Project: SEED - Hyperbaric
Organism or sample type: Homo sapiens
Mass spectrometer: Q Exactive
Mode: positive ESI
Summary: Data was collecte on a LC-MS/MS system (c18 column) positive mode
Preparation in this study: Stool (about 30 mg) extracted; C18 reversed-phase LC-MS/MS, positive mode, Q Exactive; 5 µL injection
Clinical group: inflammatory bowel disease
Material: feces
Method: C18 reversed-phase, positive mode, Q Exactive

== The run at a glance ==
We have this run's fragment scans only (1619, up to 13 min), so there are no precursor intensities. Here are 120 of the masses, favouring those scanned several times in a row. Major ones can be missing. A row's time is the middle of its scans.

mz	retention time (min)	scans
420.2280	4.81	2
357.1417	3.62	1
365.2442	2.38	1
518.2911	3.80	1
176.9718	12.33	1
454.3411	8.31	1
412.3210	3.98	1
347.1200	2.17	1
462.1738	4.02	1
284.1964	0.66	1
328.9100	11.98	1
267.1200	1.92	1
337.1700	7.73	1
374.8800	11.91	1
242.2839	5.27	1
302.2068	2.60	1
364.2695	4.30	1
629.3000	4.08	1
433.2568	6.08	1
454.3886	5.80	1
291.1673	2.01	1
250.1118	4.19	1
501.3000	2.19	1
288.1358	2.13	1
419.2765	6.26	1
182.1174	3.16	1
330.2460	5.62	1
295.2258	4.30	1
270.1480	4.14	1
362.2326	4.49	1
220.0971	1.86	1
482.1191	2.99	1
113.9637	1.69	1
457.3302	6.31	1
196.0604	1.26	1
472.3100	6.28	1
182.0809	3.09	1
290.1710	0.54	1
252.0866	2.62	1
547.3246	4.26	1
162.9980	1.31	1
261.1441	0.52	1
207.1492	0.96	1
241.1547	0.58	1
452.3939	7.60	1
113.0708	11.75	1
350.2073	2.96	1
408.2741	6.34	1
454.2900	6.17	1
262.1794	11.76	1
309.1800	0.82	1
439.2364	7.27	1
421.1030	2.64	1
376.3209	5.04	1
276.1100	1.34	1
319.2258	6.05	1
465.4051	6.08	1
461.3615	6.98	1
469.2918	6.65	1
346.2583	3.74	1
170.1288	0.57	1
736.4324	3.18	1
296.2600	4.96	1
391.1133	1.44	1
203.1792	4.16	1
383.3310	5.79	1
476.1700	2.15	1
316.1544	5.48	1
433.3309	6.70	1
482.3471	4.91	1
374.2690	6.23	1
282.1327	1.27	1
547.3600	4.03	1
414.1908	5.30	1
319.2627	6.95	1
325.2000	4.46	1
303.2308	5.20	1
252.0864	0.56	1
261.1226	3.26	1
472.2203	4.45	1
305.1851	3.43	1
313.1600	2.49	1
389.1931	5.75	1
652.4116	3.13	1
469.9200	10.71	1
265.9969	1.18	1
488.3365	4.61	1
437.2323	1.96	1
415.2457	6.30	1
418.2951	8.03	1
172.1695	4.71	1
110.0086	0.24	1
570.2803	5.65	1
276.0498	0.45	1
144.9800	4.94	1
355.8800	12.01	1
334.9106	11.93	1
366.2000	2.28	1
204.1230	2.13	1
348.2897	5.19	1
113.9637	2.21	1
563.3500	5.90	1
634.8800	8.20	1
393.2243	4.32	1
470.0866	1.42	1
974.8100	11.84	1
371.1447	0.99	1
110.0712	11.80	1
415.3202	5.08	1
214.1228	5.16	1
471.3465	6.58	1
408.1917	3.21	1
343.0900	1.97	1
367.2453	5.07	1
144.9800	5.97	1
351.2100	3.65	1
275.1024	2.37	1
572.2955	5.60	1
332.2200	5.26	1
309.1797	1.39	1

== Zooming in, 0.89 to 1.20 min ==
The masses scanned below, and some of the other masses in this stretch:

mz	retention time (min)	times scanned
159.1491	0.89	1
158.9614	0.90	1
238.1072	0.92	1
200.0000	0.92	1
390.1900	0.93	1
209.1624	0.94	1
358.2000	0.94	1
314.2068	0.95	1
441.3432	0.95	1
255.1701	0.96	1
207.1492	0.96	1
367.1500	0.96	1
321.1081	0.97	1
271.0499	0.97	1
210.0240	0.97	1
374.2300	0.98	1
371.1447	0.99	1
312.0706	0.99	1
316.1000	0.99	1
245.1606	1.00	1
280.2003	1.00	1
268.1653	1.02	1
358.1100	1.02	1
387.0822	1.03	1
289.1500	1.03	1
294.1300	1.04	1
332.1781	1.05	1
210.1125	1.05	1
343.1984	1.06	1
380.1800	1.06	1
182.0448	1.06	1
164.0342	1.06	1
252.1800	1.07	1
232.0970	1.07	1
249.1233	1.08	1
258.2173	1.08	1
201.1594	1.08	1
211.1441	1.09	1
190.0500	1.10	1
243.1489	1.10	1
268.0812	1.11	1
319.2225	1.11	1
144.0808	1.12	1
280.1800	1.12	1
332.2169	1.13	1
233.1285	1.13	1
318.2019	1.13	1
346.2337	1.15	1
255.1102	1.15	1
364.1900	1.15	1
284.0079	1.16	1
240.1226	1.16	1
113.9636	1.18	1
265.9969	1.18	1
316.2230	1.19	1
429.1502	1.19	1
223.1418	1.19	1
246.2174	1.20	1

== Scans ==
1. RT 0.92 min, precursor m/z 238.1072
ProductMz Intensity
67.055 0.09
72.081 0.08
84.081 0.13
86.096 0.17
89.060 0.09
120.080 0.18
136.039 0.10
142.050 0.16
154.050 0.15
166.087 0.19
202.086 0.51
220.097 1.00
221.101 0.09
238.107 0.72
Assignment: Likely formula C12H15NO4 ([M+H]+, ion C12H16NO4+). (p = 0.92). Class: Benzene and substituted derivatives.
Fragment ions:
- 238.107: C12H16NO4+ (precursor)
- 220.097: C12H14NO3+
- 202.086: C12H12NO2+
- 166.087: C9H12NO2+
- 154.050: C7H8NO3+
- 142.050: C6H8NO3+
- 136.039: C7H6NO2+
- 120.080: C8H10N+
- 89.060: C4H9O2+
- 86.096: C5H12N+
- 84.081: C5H10N+
- 72.081: C4H10N+
- 67.055: C5H7+

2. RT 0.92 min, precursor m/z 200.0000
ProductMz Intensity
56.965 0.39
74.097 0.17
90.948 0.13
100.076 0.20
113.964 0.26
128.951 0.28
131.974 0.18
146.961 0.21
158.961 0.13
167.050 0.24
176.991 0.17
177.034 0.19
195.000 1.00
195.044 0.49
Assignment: Unassigned.

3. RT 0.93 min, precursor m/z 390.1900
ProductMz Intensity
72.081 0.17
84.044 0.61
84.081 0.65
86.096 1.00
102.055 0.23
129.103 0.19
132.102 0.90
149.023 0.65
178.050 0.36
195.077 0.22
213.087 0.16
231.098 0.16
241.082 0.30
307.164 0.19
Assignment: Small ions: 132.102 C6H14NO2+, 129.103 C6H13N2O+, 102.055 C4H8NO2+, 86.096 C5H12N+, 84.081 C5H10N+, 84.044 C4H6NO+, 72.081 C4H10N+. Possible markers: 86.096 (leucine or isoleucine immonium), 84.081 (lysine or pipecolate immonium), 84.044 (glutamate or glutamine fragment).

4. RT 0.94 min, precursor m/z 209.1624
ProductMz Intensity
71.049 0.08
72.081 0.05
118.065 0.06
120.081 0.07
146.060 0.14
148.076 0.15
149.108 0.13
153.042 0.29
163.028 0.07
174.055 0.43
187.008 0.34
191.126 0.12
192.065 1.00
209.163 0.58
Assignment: The ion is C10H22N2NaO+. This ion alone may not settle the call. Much of the strong signal is not assigned to this ion.

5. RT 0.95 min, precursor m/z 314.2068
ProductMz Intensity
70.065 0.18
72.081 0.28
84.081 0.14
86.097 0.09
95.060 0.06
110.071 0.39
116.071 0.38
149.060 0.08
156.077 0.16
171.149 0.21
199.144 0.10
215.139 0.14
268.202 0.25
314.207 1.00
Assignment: The ion is C15H28N3O4+. (p = 0.99). Class: Carboxylic acids and derivatives.
Fragment ions:
- 314.207: C15H28N3O4+ (precursor)
- 268.202: C14H26N3O2+
- 215.139: C10H19N2O3+
- 199.144: C10H19N2O2+
- 171.149: C9H19N2O+
- 156.077: C6H10N3O2+
- 149.060: C9H9O2+
- 116.071: C5H10NO2+
- 110.071: C5H8N3+
- 95.060: C5H7N2+
- 86.097: C5H12N+
- 84.081: C5H10N+
- 72.081: C4H10N+
- 70.065: C4H8N+

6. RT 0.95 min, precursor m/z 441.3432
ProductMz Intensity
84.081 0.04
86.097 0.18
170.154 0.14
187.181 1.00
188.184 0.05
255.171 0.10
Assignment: Likely formula C23H44N4O4 ([M+H]+, ion C23H45N4O4+). (p = 0.72).
Fragment ions:
- 255.171: C13H23N2O3+
- 187.181: C10H23N2O+
- 170.154: C10H20NO+
- 86.097: C5H12N+
- 84.081: C5H10N+
Structure candidates for C23H44N4O4 [M+H]+, most likely first:
- CCC(=O)C(CCCNC(=O)CC(=O)NCCCC(C(=O)CC)N(C)CC)N(C)CC (43%)
- something else (57%)

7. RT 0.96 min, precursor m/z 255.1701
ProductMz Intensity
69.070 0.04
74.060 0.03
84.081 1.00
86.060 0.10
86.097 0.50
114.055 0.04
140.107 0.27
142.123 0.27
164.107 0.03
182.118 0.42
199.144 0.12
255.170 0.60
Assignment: Ion formula probably C13H23N2O3+. (p = 0.70).
Fragment ions:
- 255.170: C13H23N2O3+ (precursor)
- 199.144: C10H19N2O2+
- 182.118: C10H16NO2+
- 142.123: C8H16NO+
- 140.107: C8H14NO+
- 86.097: C5H12N+
- 86.060: C4H8NO+
- 84.081: C5H10N+

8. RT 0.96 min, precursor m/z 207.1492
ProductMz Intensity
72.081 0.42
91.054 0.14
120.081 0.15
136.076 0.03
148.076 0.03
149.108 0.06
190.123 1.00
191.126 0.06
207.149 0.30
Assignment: Likely formula C12H18N2O ([M+H]+, ion C12H19N2O+). (p = 1.00). Class: Benzene and substituted derivatives.
Fragment ions:
- 207.149: C12H19N2O+ (precursor)
- 190.123: C12H16NO+
- 149.108: C9H13N2+
- 120.081: C8H10N+
- 91.054: C7H7+
- 72.081: C4H10N+
Structure candidates for C12H18N2O [M+H]+, most likely first:
- N-(4-aminobutyl)-2-phenylacetamide, NCCCCNC(=O)Cc1ccccc1 (in silico) (22%)
- something else (78%)

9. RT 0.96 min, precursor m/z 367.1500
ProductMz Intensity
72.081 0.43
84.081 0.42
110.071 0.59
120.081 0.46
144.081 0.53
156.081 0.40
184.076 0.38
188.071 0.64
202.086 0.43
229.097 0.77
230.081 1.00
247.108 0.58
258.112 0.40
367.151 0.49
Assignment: Candidate ion formulas, none certain: C17H23N2O7+ 0.91. If right, neutral C17H22N2O7, [M+H]+. Under C17H23N2O7+: assigned ions: 258.112 C15H16NO3+, 247.108 C13H15N2O3+, 230.081 C13H12NO3+, 229.097 C13H13N2O2+, 202.086 C12H12NO2+, 188.071 C11H10NO2+, 184.076 C12H10NO+, 156.081 C11H10N+, 144.081 C10H10N+, 120.081 C8H10N+, 84.081 C5H10N+, 72.081 C4H10N+.

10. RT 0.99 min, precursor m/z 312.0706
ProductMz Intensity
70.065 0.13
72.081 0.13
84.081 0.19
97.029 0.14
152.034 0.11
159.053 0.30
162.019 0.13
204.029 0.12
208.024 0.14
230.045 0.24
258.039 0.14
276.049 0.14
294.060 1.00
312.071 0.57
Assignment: The ion is C13H14NO8+. (p = 0.98).
Fragment ions:
- 312.071: C13H14NO8+ (precursor)
- 294.060: C13H12NO7+
- 276.049: C13H10NO6+
- 258.039: C13H8NO5+
- 230.045: C12H8NO4+
- 208.024: C9H6NO5+
- 204.029: C10H6NO4+
- 152.034: C7H6NO3+
- 97.029: C5H5O2+
- 84.081: C5H10N+
- 70.065: C4H8N+

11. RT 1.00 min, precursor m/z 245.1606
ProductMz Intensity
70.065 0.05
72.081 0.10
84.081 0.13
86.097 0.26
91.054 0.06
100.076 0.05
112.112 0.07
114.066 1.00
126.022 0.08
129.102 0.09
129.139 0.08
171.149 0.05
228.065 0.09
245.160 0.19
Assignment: Likely formula C10H20N4O3 ([M+H]+, ion C10H21N4O3+). (p = 0.93). Class: Carboxylic acids and derivatives.
Fragment ions:
- 245.160: C10H21N4O3+ (precursor)
- 171.149: C9H19N2O+
- 129.139: C7H17N2+
- 129.102: C6H13N2O+
- 114.066: C4H8N3O+
- 112.112: C7H14N+
- 100.076: C5H10NO+
- 91.054: C7H7+
- 86.097: C5H12N+
- 84.081: C5H10N+
- 72.081: C4H10N+
- 70.065: C4H8N+
Structure candidates for C10H20N4O3 [M+H]+, most likely first:
- CCC(C)C(NC(=O)CN(C)C(=N)N)C(=O)O (10%)
- CC(C)CC(NC(=O)CN(C)C(=N)N)C(=O)O (10%)
- something else (80%)

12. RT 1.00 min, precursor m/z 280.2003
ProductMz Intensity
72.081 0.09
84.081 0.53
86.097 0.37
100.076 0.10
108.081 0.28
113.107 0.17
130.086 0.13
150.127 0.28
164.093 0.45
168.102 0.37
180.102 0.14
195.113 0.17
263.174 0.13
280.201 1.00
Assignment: Neutral losses: NH3 to 263.174. Small ions: 150.127 C10H16N+, 130.086 C6H12NO2+, 113.107 C6H13N2+, 108.081 C7H10N+, 100.076 C5H10NO+, 86.097 C5H12N+, 84.081 C5H10N+, 72.081 C4H10N+. Possible markers: 86.097 (leucine or isoleucine immonium), 84.081 (lysine or pipecolate immonium).

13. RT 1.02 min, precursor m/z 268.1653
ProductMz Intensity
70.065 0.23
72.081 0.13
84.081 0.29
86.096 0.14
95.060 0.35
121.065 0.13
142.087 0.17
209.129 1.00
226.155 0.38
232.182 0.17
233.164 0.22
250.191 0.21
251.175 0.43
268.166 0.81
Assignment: Likely formula C13H21N3O3 ([M+H]+, ion C13H22N3O3+). (p = 0.78).
Fragment ions:
- 268.166: C13H22N3O3+ (precursor)
- 226.155: C11H20N3O2+
- 209.129: C11H17N2O2+
- 142.087: C7H12NO2+
- 121.065: C8H9O+
- 95.060: C5H7N2+
- 86.096: C5H12N+
- 84.081: C5H10N+
- 72.081: C4H10N+
- 70.065: C4H8N+

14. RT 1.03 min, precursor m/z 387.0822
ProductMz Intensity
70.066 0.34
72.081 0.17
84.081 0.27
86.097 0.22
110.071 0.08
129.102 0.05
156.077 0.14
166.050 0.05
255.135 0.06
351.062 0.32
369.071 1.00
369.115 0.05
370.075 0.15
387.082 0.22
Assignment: Likely formula C18H14N2O8 ([M+H]+, ion C18H15N2O8+). (p = 0.73).
Fragment ions:
- 387.082: C18H15N2O8+ (precursor)
- 369.071: C18H13N2O7+
- 351.062: C18H11N2O6+
- 166.050: C8H8NO3+
- 70.066: C4H8N+

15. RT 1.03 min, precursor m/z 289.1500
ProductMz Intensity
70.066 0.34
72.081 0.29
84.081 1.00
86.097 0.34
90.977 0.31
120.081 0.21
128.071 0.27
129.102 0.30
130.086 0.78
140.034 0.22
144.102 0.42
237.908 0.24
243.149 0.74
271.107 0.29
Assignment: Small ions: 144.102 C7H14NO2+, 140.034 C6H6NO3+, 130.086 C6H12NO2+, 129.102 C6H13N2O+, 128.071 C6H10NO2+, 120.081 C8H10N+, 86.097 C5H12N+, 84.081 C5H10N+, 72.081 C4H10N+, 70.066 C4H8N+. Possible markers: 120.081 (phenylalanine immonium), 86.097 (leucine or isoleucine immonium), 84.081 (lysine or pipecolate immonium).

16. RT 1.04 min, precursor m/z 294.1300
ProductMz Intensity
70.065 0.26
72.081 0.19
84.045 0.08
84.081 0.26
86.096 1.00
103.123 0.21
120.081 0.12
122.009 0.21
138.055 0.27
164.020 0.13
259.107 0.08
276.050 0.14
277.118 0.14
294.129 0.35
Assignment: Small ions: 138.055 C7H8NO2+, 120.081 C8H10N+, 103.123 C5H15N2+, 86.096 C5H12N+, 84.081 C5H10N+, 84.045 C4H6NO+, 72.081 C4H10N+, 70.065 C4H8N+. Possible markers: 86.096 (leucine or isoleucine immonium), 84.081 (lysine or pipecolate immonium), 70.065 (proline immonium). Candidate ion formulas, none certain: C10H20N3O7+ 0.15; C11H24N3O2S2+ 0.09.

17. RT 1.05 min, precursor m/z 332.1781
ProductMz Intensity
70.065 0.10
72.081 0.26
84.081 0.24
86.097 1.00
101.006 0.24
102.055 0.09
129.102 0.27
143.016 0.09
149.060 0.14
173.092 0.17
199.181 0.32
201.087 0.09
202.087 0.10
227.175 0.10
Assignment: Small ions: 129.102 C6H13N2O+, 102.055 C4H8NO2+, 86.097 C5H12N+, 84.081 C5H10N+, 72.081 C4H10N+, 70.065 C4H8N+. Possible markers: 86.097 (leucine or isoleucine immonium), 84.081 (lysine or pipecolate immonium).

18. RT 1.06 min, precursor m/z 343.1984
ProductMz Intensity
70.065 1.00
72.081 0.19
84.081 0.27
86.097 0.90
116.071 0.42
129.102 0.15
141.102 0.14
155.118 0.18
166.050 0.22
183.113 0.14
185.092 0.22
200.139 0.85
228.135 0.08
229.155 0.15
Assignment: Likely formula C15H26N4O5 ([M+H]+, ion C15H27N4O5+). (p = 0.98). Class: Carboxylic acids and derivatives.
Fragment ions:
- 229.155: C11H21N2O3+
- 228.135: C10H18N3O3+
- 200.139: C9H18N3O2+
- 185.092: C8H13N2O3+
- 183.113: C9H15N2O2+
- 166.050: C8H8NO3+
- 155.118: C8H15N2O+
- 141.102: C7H13N2O+
- 129.102: C6H13N2O+
- 116.071: C5H10NO2+
- 86.097: C5H12N+
- 84.081: C5H10N+
- 72.081: C4H10N+
- 70.065: C4H8N+
Structure candidates for C15H26N4O5 [M+H]+, most likely first:
- Asn-Ile-Pro, CCC(C)C(NC(=O)C(N)CC(N)=O)C(=O)N1CCCC1C(=O)O (12%)
- Asn-Leu-Pro, CC(C)CC(NC(=O)C(N)CC(N)=O)C(=O)N1CCCC1C(=O)O (6%)
- something else (82%)

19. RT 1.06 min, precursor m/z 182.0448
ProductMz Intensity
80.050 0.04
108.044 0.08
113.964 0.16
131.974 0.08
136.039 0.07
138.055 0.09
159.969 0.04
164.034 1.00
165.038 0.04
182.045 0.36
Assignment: The ion is C8H8NO4+. (p = 0.99).
Fragment ions:
- 182.045: C8H8NO4+ (precursor)
- 164.034: C8H6NO3+
- 138.055: C7H8NO2+
- 136.039: C7H6NO2+
- 108.044: C6H6NO+
- 80.050: C5H6N+

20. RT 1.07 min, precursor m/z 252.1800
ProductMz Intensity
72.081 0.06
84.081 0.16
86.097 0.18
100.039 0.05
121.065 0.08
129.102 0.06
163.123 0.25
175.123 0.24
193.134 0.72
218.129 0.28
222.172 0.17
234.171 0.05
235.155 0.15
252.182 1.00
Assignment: Ion formula probably C12H22N5O+. (p = 0.68).
Fragment ions:
- 252.182: C12H22N5O+ (precursor)
- 235.155: C12H19N4O+
- 234.171: C12H20N5+
- 222.172: C11H20N5+
- 193.134: C11H17N2O+
- 175.123: C11H15N2+
- 163.123: C10H15N2+
- 129.102: C6H13N2O+
- 121.065: C8H9O+
- 86.097: C5H12N+
- 84.081: C5H10N+
- 72.081: C4H10N+
Structure candidates for C12H21N5O [M+H]+, most likely first:
- Arglecin, CC(C)Cc1ncc(CCCNC(=N)N)[nH]c1=O (26%)
- CC(C)C1C(=O)C(CCCNC(=N)N)=NC=C1N (13%)
- something else (61%)

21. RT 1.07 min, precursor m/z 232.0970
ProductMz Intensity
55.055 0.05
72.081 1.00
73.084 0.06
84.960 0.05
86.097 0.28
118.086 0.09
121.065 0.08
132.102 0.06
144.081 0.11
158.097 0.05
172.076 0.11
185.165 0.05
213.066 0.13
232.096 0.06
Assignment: Ion formula probably C13H14NO3+. This ion alone may not settle the call.

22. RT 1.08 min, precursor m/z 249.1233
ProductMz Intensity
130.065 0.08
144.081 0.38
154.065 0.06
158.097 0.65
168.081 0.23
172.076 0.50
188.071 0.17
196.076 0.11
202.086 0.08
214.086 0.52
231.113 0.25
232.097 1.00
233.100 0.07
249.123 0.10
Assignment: Likely formula C13H16N2O3 ([M+H]+, ion C13H17N2O3+). (p = 0.80).
Fragment ions:
- 249.123: C13H17N2O3+ (precursor)
- 232.097: C13H14NO3+
- 231.113: C13H15N2O2+
- 214.086: C13H12NO2+
- 202.086: C12H12NO2+
- 196.076: C13H10NO+
- 188.071: C11H10NO2+
- 172.076: C11H10NO+
- 168.081: C12H10N+
- 158.097: C11H12N+
- 154.065: C11H8N+
- 144.081: C10H10N+
- 130.065: C9H8N+
Structure candidates for C13H16N2O3 [M+H]+, most likely first:
- 2-amino-3-[2-(2-hydroxyethyl)-1H-indol-3-yl]propanoic acid, NC(Cc1c(CCO)[nH]c2ccccc12)C(=O)O (19%)
- NC(CC12OCCC1Nc1ccccc12)C(=O)O (3%)
- NC(CC12CCOC1Nc1ccccc12)C(=O)O (3%)
- something else (75%)

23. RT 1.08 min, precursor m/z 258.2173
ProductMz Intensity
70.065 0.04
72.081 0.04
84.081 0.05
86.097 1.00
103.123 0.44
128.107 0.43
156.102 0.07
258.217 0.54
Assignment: Likely formula C13H27N3O2 ([M+H]+, ion C13H28N3O2+). (p = 0.98).
Fragment ions:
- 258.217: C13H28N3O2+ (precursor)
- 156.102: C8H14NO2+
- 128.107: C7H14NO+
- 103.123: C5H15N2+
- 86.097: C5H12N+
- 84.081: C5H10N+
Structure candidates for C13H27N3O2 [M+H]+, most likely first:
- CC(=O)NC(CC(C)C)C(=O)NCCCCCN (in silico) (10%)
- CCC(C)C(NC(C)=O)C(=O)NCCCCCN (in silico) (8%)
- something else (82%)

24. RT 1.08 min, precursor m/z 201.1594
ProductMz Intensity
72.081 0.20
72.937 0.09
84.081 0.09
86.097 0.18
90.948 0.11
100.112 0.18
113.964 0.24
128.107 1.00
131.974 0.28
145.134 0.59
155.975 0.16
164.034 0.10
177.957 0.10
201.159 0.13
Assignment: Tentatively N-[4-(propanoylamino)butyl]propanamide, CCC(=O)NCCCCNC(=O)CC (C10H20N2O2, [M+H]+). (p = 0.61). Class: Carboxylic acids and derivatives.
Fragment ions:
- 201.159: C10H21N2O2+ (precursor)
- 145.134: C7H17N2O+
- 128.107: C7H14NO+
- 100.112: C6H14N+
- 86.097: C5H12N+
- 84.081: C5H10N+
- 72.081: C4H10N+
Structure candidates for C10H20N2O2 [M+H]+, most likely first:
- N-[4-(propanoylamino)butyl]propanamide, CCC(=O)NCCCCNC(=O)CC (61%)
- something else (39%)

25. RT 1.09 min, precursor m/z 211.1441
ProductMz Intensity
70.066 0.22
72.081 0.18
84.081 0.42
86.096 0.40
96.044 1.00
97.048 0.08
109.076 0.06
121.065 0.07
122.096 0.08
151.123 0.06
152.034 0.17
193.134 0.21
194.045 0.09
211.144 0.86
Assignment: The ion is C11H19N2O2+. (p = 1.00).
Fragment ions:
- 211.144: C11H19N2O2+ (precursor)
- 193.134: C11H17N2O+
- 151.123: C9H15N2+
- 122.096: C8H12N+
- 121.065: C8H9O+
- 109.076: C6H9N2+
- 96.044: C5H6NO+
- 86.096: C5H12N+
- 84.081: C5H10N+
- 72.081: C4H10N+
- 70.066: C4H8N+
Structure candidates for C11H15NO2 [M+NH4]+, most likely first:
- 3,4-Methylenedioxy-N-methylamphetamine (MDMA), CNC(C)Cc1ccc2c(c1)OCO2 (15%)
- something else (85%)

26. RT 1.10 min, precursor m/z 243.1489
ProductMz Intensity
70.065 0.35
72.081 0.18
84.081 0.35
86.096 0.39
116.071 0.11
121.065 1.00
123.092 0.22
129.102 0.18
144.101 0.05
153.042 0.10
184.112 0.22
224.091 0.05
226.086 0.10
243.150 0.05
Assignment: The ion is C15H19N2O+. (p = 0.98).
Fragment ions:
- 243.150: C15H19N2O+ (precursor)
- 184.112: C13H14N+
- 129.102: C6H13N2O+
- 123.092: C7H11N2+
- 121.065: C8H9O+
- 86.096: C5H12N+
- 84.081: C5H10N+
- 72.081: C4H10N+
- 70.065: C4H8N+

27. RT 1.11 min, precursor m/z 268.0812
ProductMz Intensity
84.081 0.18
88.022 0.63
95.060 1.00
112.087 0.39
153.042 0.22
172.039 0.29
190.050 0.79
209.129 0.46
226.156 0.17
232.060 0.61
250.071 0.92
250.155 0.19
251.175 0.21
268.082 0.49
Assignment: Likely formula C12H13NO6 ([M+H]+, ion C12H14NO6+).

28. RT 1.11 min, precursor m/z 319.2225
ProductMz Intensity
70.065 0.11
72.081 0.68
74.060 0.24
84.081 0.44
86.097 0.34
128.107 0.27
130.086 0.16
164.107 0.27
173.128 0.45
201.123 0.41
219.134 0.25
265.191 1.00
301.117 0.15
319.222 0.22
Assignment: Likely formula C15H30N2O5 ([M+H]+, ion C15H31N2O5+). (p = 0.70).
Fragment ions:
- 319.222: C15H31N2O5+ (precursor)
- 265.191: C15H25N2O2+
- 219.134: C9H19N2O4+
- 201.123: C9H17N2O3+
- 173.128: C8H17N2O2+
- 164.107: C10H14NO+
- 130.086: C6H12NO2+
- 128.107: C7H14NO+
- 86.097: C5H12N+
- 84.081: C5H10N+
- 74.060: C3H8NO+
- 72.081: C4H10N+
- 70.065: C4H8N+
Structure candidates, most likely first:
- Pegvaliase, COCCOCCCCCC(=O)NCCCCC(N)C(=O)O as [M+H]+ (8%)
- Glu-C10:0, CCCCCCCCCC(=O)NC(CCC(=O)O)C(=O)O as [M+NH4]+ (3%)
- something else (89%)

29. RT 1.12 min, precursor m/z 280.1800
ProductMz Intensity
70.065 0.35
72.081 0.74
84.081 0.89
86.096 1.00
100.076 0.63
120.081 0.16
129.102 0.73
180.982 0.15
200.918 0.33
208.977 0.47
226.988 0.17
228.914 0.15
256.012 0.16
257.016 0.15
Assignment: Small ions: 129.102 C6H13N2O+, 120.081 C8H10N+, 100.076 C5H10NO+, 86.096 C5H12N+, 84.081 C5H10N+, 72.081 C4H10N+, 70.065 C4H8N+. Possible markers: 120.081 (phenylalanine immonium), 86.096 (leucine or isoleucine immonium), 84.081 (lysine or pipecolate immonium).

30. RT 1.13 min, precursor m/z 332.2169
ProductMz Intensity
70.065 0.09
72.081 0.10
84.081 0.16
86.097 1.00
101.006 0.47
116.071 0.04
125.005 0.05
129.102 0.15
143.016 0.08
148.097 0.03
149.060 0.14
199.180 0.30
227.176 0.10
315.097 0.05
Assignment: Likely formula C15H29N3O5 ([M+H]+, ion C15H30N3O5+). This scan alone may not settle the call. (p = 0.82).
Fragment ions:
- 227.176: C12H23N2O2+
- 199.180: C11H23N2O+
- 149.060: C9H9O2+
- 129.102: C6H13N2O+
- 86.097: C5H12N+
- 84.081: C5H10N+
- 72.081: C4H10N+
- 70.065: C4H8N+
Structure candidates for C15H29N3O5 [M+H]+, most likely first:
- Leu-Leu-Ser, CC(C)CC(N)C(=O)NC(CC(C)C)C(=O)NC(CO)C(=O)O (6%)
- Leu-Ile-Ser, CCC(C)C(NC(=O)C(N)CC(C)C)C(=O)NC(CO)C(=O)O (6%)
- Ile-Leu-Ser, CCC(C)C(N)C(=O)NC(CC(C)C)C(=O)NC(CO)C(=O)O (3%)
- Ile-Ile-Ser, CCC(C)C(N)C(=O)NC(C(=O)NC(CO)C(=O)O)C(C)CC (3%)
- something else (82%)

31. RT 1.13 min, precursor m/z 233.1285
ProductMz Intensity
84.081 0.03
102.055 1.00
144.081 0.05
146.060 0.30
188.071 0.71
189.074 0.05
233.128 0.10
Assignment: [M+H]+ of C13H16N2O2, probably 2-(dimethylamino)-3-(1H-indol-3-yl)propanoic acid, CN(C)C(Cc1c[nH]c2ccccc12)C(=O)O. (p = 0.71). Class: Indoles and derivatives.
Fragment ions:
- 233.128: C13H17N2O2+ (precursor)
- 188.071: C11H10NO2+
- 146.060: C9H8NO+
- 144.081: C10H10N+
- 102.055: C4H8NO2+ (piece *C(C(=O)O)N(C)C)
Structure candidates for C13H16N2O2 [M+H]+, most likely first:
- 2-(dimethylamino)-3-(1H-indol-3-yl)propanoic acid, CN(C)C(Cc1c[nH]c2ccccc12)C(=O)O (71%)
- something else (29%)

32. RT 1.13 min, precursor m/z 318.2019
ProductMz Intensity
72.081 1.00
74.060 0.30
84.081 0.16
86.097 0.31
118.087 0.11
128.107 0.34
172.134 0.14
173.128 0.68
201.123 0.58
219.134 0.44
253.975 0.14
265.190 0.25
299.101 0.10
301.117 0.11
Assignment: Likely formula C14H27N3O5 ([M+H]+, ion C14H28N3O5+). (p = 0.98).
Fragment ions:
- 219.134: C9H19N2O4+
- 201.123: C9H17N2O3+
- 173.128: C8H17N2O2+
- 172.134: C9H18NO2+
- 128.107: C7H14NO+
- 118.087: C5H12NO2+
- 86.097: C5H12N+
- 84.081: C5H10N+
- 74.060: C3H8NO+
- 72.081: C4H10N+
Structure candidates for C14H27N3O5 [M+H]+, most likely first:
- Val-Thr-Val, CC(C)C(N)C(=O)NC(C(=O)NC(C(=O)O)C(C)C)C(C)O (49%)
- something else (51%)

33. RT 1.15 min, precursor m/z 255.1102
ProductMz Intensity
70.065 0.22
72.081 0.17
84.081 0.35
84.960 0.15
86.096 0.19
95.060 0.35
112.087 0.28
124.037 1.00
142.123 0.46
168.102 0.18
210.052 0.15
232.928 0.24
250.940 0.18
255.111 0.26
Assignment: Appears at about the same time as scan 31, and together they fit one molecule, C13H16N2O2, as [M+H]+ there and [M+Na]+ here. The ion is then C13H16N2NaO2+.
Fragment ions:
- 255.111: C13H16N2NaO2+ (precursor)
- 210.052: C11H9NNaO2+
- 168.102: C9H14NO2+
- 124.037: C4H7NNaO2+
- 95.060: C5H7N2+
- 86.096: C5H12N+
- 84.081: C5H10N+
- 72.081: C4H10N+
- 70.065: C4H8N+
Structure candidates for C13H16N2O2 [M+Na]+, most likely first:
- Mofebutazone, CCCCC1C(=O)NN(c2ccccc2)C1=O (23%)
- CNC(Cc1c[nH]c2ccccc12)C(=O)OC (4%)
- something else (73%)

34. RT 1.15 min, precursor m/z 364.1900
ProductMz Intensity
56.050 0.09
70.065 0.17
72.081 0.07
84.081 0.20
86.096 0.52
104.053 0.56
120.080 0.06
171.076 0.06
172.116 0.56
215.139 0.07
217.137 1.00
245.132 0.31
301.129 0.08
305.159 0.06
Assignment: Likely formula C15H29N3O5S ([M+H]+, ion C15H30N3O5S+). (p = 0.97).
Fragment ions:
- 245.132: C11H21N2O2S+
- 217.137: C10H21N2OS+
- 215.139: C10H19N2O3+
- 172.116: C9H18NS+
- 171.076: C7H11N2O3+
- 120.080: C8H10N+
- 104.053: C4H10NS+
- 86.096: C5H12N+
- 84.081: C5H10N+
- 72.081: C4H10N+
- 70.065: C4H8N+
- 56.050: C3H6N+

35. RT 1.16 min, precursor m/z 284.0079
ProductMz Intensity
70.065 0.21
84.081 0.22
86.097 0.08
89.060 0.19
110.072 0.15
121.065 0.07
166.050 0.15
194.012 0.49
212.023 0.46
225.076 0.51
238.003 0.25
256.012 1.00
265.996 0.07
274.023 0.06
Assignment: Neutral losses: CO to 256.012, CH2O2 to 238.003. Small ions: 89.060 C4H9O2+, 70.065 C4H8N+. Possible markers: 89.060 (polyethylene glycol unit), 70.065 (proline immonium).

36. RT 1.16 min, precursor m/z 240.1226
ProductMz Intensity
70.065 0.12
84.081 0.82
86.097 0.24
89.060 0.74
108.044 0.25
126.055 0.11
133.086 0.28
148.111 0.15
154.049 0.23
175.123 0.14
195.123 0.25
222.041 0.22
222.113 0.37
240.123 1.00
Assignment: Ion formula probably C12H18NO4+. (p = 0.80).
Fragment ions:
- 240.123: C12H18NO4+ (precursor)
- 222.113: C12H16NO3+
- 154.049: C7H8NO3+
- 148.111: C10H14N+
- 133.086: C6H13O3+
- 126.055: C6H8NO2+
- 108.044: C6H6NO+
- 89.060: C4H9O2+
- 86.097: C5H12N+
- 84.081: C5H10N+
- 70.065: C4H8N+

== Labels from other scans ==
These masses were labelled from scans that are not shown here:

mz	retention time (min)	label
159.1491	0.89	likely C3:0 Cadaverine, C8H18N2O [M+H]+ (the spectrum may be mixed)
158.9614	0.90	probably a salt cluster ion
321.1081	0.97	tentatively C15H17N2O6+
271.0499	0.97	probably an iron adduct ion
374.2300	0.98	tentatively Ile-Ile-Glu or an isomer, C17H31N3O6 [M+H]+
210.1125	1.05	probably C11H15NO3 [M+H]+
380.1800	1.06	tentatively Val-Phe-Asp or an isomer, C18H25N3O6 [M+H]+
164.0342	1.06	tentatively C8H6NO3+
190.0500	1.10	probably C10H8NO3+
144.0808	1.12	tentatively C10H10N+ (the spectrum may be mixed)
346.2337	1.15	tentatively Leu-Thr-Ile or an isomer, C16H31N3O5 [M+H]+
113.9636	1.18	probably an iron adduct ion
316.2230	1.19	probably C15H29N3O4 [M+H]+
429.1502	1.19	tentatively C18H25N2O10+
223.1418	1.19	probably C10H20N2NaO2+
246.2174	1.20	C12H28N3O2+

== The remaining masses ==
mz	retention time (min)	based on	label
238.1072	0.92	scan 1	probably C12H15NO4 [M+H]+
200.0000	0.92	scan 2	unlabelled
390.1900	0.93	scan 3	unlabelled
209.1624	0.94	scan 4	probably C10H22N2NaO+ (the spectrum may be mixed)
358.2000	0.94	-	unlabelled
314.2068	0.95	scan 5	C15H28N3O4+
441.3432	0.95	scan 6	probably C23H44N4O4 [M+H]+
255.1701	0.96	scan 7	tentatively C13H23N2O3+
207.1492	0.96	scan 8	probably C12H18N2O [M+H]+
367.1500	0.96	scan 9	unlabelled
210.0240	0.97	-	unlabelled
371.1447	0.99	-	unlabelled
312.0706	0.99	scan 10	C13H14NO8+
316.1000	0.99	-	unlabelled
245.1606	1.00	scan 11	probably C10H20N4O3 [M+H]+
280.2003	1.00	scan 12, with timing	probably [M+Na]+ of the molecule that gives 258.2173 (C13H27N3O2)
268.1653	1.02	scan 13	probably C13H21N3O3 [M+H]+
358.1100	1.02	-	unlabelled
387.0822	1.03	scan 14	probably C18H14N2O8 [M+H]+
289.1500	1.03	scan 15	unlabelled
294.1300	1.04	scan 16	unlabelled
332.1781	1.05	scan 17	unlabelled
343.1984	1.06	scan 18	probably C15H26N4O5 [M+H]+
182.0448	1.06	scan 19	C8H8NO4+
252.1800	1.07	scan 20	tentatively C12H22N5O+
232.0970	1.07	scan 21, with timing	probably [M+H-NH3]+ of the molecule that gives 249.1233 (C13H16N2O3)
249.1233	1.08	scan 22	probably C13H16N2O3 [M+H]+
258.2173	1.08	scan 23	probably C13H27N3O2 [M+H]+
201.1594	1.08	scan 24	tentatively N-[4-(propanoylamino)butyl]propanamide, C10H20N2O2 [M+H]+
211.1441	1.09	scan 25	C11H19N2O2+
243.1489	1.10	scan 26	C15H19N2O+
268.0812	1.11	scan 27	probably C12H13NO6 [M+H]+
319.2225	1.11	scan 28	probably C15H30N2O5 [M+H]+
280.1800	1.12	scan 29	unlabelled
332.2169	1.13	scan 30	probably C15H29N3O5 [M+H]+
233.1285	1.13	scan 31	likely 2-(dimethylamino)-3-(1H-indol-3-yl)propanoic acid, C13H16N2O2 [M+H]+
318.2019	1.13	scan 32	probably C14H27N3O5 [M+H]+
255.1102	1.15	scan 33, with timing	probably [M+Na]+ of the molecule that gives 233.1285 (C13H16N2O2)
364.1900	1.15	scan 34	probably C15H29N3O5S [M+H]+
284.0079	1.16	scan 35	unlabelled
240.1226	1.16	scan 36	tentatively C12H18NO4+
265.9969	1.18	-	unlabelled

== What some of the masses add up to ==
- At 1.08 min, 2 masses probably come from one molecule, C13H16N2O3: 249.1233 [M+H]+ and 232.0970 [M+H-NH3]+.
- At 1.08 min, 2 masses probably come from one molecule, C13H27N3O2: 258.2173 [M+H]+ and 280.2003 [M+Na]+.
- At 1.13 min, 2 masses probably come from one molecule, likely 2-(dimethylamino)-3-(1H-indol-3-yl)propanoic acid (C13H16N2O2): 233.1285 [M+H]+ and 255.1102 [M+Na]+.